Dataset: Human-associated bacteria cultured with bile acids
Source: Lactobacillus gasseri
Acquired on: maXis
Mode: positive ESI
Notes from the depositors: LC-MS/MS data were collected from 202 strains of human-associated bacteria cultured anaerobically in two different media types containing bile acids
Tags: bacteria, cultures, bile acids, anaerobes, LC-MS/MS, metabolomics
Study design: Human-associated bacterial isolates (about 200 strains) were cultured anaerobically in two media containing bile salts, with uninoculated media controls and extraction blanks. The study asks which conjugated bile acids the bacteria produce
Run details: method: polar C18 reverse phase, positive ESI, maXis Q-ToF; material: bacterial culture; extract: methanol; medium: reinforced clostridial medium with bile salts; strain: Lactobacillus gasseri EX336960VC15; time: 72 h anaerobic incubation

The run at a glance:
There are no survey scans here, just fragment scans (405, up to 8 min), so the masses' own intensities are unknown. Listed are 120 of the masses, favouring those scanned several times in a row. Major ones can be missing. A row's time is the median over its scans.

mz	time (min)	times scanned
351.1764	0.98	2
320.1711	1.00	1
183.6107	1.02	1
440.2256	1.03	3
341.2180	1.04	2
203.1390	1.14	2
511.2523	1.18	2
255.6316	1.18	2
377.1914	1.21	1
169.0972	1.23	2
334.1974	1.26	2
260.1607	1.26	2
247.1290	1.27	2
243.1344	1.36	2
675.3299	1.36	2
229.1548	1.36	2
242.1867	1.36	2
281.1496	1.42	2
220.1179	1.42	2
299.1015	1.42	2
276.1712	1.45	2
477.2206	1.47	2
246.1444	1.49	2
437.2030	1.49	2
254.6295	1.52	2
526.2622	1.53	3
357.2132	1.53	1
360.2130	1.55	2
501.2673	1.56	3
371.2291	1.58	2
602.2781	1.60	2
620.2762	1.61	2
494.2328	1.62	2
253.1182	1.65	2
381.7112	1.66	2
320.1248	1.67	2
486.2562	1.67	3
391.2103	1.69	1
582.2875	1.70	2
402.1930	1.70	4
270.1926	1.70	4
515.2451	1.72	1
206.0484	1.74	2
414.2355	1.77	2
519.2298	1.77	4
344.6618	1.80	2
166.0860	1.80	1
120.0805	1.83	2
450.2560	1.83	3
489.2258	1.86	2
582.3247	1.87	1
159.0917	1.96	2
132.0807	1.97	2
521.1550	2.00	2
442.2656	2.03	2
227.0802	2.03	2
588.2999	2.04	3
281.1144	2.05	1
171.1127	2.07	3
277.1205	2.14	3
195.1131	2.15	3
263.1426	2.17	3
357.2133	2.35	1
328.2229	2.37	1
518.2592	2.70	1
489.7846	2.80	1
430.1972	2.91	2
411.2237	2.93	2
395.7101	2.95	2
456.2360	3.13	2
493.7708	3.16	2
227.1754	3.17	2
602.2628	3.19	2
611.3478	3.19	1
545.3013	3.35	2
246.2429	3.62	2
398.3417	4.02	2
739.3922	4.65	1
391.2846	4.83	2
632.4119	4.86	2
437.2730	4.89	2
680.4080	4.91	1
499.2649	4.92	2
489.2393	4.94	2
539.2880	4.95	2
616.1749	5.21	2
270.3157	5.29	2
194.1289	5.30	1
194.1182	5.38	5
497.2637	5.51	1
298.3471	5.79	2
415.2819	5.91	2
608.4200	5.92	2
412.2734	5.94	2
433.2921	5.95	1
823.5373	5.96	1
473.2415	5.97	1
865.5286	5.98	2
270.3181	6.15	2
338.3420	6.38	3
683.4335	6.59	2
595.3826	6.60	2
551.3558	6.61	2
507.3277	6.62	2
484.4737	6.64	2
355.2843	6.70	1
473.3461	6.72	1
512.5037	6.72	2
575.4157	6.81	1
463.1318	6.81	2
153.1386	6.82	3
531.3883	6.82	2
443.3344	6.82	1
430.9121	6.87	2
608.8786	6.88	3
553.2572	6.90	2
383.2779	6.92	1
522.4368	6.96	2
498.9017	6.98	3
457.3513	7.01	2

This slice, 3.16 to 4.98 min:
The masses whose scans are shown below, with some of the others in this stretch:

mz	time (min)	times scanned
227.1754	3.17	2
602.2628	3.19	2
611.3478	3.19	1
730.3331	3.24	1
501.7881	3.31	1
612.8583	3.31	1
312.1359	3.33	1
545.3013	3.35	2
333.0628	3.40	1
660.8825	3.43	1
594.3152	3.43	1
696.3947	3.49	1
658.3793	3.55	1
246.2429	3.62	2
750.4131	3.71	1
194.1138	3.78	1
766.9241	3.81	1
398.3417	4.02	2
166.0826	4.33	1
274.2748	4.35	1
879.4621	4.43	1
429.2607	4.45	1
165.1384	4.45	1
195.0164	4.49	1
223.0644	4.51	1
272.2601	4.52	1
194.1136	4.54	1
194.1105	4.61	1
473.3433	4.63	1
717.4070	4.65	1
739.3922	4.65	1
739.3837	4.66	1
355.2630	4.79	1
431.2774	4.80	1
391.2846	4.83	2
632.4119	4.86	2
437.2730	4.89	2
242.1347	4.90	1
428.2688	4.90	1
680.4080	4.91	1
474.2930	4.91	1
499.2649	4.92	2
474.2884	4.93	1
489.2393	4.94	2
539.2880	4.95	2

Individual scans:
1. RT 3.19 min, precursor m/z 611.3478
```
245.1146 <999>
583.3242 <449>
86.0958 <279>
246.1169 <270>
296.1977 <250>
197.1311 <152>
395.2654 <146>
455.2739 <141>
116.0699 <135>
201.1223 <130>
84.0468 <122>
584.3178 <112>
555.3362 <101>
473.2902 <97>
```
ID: Fragments with one fitting formula: 116.0699 C5H10NO2+, 86.0958 C5H12N+.

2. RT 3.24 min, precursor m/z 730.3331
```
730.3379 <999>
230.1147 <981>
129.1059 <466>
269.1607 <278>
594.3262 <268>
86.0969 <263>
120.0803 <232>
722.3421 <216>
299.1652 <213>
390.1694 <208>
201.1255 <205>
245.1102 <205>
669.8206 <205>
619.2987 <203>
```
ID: Fragments with one fitting formula: 120.0803 C8H10N+, 86.0969 C5H12N+.

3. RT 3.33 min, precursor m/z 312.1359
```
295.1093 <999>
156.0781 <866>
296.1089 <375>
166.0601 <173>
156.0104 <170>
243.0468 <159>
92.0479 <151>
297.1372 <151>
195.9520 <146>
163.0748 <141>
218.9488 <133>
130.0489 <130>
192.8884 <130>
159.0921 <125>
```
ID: Ion formula C17H18N3O3+; adduct and structure open. A better scan would help confirm this.

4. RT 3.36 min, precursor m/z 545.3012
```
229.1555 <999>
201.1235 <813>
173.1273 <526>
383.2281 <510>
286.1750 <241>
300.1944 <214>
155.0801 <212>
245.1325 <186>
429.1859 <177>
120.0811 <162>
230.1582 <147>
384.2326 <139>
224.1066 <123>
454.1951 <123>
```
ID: Fragments with one fitting formula: 120.0811 C8H10N+.

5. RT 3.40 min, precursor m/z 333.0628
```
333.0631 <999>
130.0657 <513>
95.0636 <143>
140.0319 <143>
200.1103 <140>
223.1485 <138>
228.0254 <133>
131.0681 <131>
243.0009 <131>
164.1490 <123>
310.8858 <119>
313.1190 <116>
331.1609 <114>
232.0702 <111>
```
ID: Ion formula C12H14N4NaO4S+; adduct and structure open. This ion alone may not settle the call.

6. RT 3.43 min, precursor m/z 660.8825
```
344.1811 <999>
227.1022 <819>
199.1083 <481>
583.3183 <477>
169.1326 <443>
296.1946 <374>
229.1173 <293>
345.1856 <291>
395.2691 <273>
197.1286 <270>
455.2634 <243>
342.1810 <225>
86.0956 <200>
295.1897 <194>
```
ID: Fragments with one fitting formula: 86.0956 C5H12N+.

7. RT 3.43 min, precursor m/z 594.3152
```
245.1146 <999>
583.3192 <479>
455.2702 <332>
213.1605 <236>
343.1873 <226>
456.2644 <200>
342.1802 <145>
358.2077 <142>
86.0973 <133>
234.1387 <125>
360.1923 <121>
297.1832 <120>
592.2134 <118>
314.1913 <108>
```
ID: Fragments with one fitting formula: 86.0973 C5H12N+.

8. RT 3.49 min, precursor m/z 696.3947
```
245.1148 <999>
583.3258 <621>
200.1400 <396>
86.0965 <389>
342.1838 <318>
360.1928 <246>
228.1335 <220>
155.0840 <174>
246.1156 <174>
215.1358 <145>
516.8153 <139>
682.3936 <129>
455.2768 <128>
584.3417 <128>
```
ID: Fragments with one fitting formula: 86.0965 C5H12N+.

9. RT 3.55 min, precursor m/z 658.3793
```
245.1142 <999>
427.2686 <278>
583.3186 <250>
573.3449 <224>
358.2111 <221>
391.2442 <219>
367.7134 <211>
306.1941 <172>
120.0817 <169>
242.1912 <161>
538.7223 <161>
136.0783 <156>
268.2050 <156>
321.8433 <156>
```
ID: Fragments with one fitting formula: 120.0817 C8H10N+.

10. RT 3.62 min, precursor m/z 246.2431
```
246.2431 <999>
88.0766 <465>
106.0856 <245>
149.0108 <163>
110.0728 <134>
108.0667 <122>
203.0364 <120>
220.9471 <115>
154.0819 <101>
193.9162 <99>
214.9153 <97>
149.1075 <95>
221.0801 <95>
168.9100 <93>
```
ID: Best ion formula, uncertain: C14H32NO2+.

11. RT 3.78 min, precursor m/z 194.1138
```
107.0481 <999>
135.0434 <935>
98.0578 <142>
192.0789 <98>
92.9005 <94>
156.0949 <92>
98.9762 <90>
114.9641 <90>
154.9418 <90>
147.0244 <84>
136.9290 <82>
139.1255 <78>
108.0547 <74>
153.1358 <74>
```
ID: No annotation.

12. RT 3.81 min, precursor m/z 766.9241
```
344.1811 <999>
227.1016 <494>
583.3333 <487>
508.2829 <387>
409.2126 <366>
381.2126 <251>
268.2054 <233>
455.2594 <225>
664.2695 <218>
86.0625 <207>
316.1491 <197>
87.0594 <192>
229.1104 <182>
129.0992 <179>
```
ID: Unknown.

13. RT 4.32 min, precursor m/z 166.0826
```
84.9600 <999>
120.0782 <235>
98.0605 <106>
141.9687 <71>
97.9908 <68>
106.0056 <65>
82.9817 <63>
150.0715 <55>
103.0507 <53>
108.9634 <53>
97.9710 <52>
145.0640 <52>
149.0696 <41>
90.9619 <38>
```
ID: Losses from the precursor: CH2O2 to 120.0782. Fragments with one fitting formula: 98.0605 C5H8NO+.

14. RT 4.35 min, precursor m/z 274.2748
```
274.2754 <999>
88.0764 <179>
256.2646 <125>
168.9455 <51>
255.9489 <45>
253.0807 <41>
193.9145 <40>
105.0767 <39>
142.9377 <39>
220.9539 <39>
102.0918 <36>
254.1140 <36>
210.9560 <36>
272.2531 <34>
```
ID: Ion formula C16H36NO2+; adduct and structure open.

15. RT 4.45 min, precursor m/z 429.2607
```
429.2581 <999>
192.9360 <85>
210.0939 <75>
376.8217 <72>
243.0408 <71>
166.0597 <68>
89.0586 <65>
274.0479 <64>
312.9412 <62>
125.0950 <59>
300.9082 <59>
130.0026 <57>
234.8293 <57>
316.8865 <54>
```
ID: Best ion formula, uncertain: C24H38NaO5+. A better scan would help confirm this.

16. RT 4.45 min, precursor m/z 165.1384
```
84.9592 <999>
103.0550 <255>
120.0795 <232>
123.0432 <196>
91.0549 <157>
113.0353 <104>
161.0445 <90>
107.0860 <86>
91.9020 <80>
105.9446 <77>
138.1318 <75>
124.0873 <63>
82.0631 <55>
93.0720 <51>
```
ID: Losses from the precursor: C2H7N to 120.0795. Fragments with one fitting formula: 107.0860 C8H11+, 91.0549 C7H7+.

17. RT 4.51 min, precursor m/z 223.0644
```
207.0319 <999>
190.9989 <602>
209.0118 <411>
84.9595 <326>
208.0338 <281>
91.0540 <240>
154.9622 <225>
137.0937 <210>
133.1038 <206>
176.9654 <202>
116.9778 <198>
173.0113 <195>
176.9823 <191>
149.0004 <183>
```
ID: Best ion formula, uncertain: C9H19S3+. A better scan would help confirm this. Some main peaks are unassigned, so the spectrum may be mixed.

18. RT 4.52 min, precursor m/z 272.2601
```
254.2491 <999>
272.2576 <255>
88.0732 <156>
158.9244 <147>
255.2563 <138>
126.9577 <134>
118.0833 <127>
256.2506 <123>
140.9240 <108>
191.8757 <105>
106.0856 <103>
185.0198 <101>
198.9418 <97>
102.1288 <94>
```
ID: Ion formula C16H34NO2+; adduct and structure open. A better scan would help confirm this.
Fragment ions: 272.2576 C16H34NO2+ precursor; 254.2491 C16H32NO+; 106.0856 C4H12NO2+

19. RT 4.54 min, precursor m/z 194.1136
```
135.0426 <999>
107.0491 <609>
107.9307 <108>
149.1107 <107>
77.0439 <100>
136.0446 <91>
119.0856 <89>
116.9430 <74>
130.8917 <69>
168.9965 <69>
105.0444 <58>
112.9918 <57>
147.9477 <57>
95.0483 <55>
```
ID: Fragments with one fitting formula: 119.0856 C9H11+.

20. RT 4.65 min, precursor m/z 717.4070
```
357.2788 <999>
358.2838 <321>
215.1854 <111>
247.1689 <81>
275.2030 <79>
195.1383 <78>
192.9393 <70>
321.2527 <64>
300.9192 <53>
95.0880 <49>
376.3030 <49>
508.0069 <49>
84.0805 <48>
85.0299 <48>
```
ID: Ion formula C36H61O14+; adduct and structure open. A better scan would help confirm this.
Fragment ions: 357.2788 C24H37O2+; 247.1689 C16H23O2+; 195.1383 C12H19O2+

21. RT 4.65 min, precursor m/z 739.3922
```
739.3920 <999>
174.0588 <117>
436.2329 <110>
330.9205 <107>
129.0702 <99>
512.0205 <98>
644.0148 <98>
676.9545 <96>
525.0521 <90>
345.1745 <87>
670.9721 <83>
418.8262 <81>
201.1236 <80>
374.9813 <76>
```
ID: Best ion formula, uncertain: C36H60NaO14+. This ion alone may not settle the call.

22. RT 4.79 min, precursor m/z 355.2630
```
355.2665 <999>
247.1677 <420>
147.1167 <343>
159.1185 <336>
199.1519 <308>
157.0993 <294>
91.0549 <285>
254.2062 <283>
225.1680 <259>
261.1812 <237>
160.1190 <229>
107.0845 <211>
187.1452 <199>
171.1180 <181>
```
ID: Fragments with one fitting formula: 147.1167 C11H15+, 91.0549 C7H7+.

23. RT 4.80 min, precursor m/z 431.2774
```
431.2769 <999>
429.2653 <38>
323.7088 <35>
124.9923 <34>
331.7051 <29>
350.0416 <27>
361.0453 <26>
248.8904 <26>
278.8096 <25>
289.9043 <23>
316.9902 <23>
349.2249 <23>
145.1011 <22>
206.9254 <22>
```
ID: Ion formula C24H40NaO5+; adduct and structure open. A better scan would help confirm this.

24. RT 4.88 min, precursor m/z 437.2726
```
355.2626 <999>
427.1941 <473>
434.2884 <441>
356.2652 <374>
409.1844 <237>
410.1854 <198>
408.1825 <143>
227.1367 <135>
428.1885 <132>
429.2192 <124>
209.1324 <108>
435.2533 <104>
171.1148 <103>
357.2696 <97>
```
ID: Best ion formula, uncertain: C25H41O4S+. A better scan would help confirm this. Some main peaks are unassigned, so the spectrum may be mixed.

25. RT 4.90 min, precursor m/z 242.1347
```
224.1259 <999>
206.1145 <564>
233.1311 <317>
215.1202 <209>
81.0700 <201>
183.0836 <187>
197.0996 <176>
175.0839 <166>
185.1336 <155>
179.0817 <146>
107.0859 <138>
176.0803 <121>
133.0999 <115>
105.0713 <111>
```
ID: Losses from the precursor: 2 H2O to 206.1145.

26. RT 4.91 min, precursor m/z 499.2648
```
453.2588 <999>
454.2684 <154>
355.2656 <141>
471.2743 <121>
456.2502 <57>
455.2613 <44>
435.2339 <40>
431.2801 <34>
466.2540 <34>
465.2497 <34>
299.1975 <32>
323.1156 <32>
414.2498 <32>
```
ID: Best ion formula, uncertain: C27H40NaO7+. A better scan would help confirm this.
Fragment ions: 471.2743 C26H40NaO6+; 454.2684 C26H39NaO5+•; 453.2588 C26H38NaO5+

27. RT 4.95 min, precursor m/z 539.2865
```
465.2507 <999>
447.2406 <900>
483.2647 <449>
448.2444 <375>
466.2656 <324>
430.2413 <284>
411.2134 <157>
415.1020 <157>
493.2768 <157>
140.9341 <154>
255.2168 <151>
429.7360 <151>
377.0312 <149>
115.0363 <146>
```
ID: Best ion formula, uncertain: C29H39N4O6+.

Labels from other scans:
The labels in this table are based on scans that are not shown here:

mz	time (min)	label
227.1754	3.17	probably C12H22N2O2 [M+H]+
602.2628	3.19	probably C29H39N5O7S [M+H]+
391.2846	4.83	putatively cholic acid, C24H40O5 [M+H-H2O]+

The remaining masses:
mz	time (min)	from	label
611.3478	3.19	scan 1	unlabelled
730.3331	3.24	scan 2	unlabelled
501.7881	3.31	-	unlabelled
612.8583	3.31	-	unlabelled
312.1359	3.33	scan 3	probably C17H18N3O3+
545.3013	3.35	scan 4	unlabelled
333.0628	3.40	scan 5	probably C12H14N4NaO4S+
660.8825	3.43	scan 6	unlabelled
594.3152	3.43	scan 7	unlabelled
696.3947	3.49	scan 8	unlabelled
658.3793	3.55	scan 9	unlabelled
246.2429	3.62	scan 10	tentatively C14H32NO2+
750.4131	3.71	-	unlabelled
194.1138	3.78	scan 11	unlabelled
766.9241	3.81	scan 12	unlabelled
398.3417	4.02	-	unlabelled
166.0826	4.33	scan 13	unlabelled
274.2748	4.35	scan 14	probably C16H36NO2+
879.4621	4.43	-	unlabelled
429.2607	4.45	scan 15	tentatively C24H38NaO5+
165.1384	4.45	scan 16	unlabelled
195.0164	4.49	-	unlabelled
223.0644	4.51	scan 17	tentatively C9H19S3+ (the spectrum may be mixed)
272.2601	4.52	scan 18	probably C16H34NO2+
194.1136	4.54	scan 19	unlabelled
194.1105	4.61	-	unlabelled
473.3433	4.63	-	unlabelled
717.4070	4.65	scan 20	probably C36H61O14+
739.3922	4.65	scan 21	tentatively C36H60NaO14+
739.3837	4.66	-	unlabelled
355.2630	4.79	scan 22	unlabelled
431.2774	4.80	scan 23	probably C24H40NaO5+
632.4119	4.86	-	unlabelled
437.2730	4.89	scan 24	tentatively C25H41O4S+ (the spectrum may be mixed)
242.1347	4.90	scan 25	unlabelled
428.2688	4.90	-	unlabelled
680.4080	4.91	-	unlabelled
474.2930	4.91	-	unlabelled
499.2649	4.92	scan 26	tentatively C27H40NaO7+
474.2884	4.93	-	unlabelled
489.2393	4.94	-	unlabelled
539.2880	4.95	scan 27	tentatively C29H39N4O6+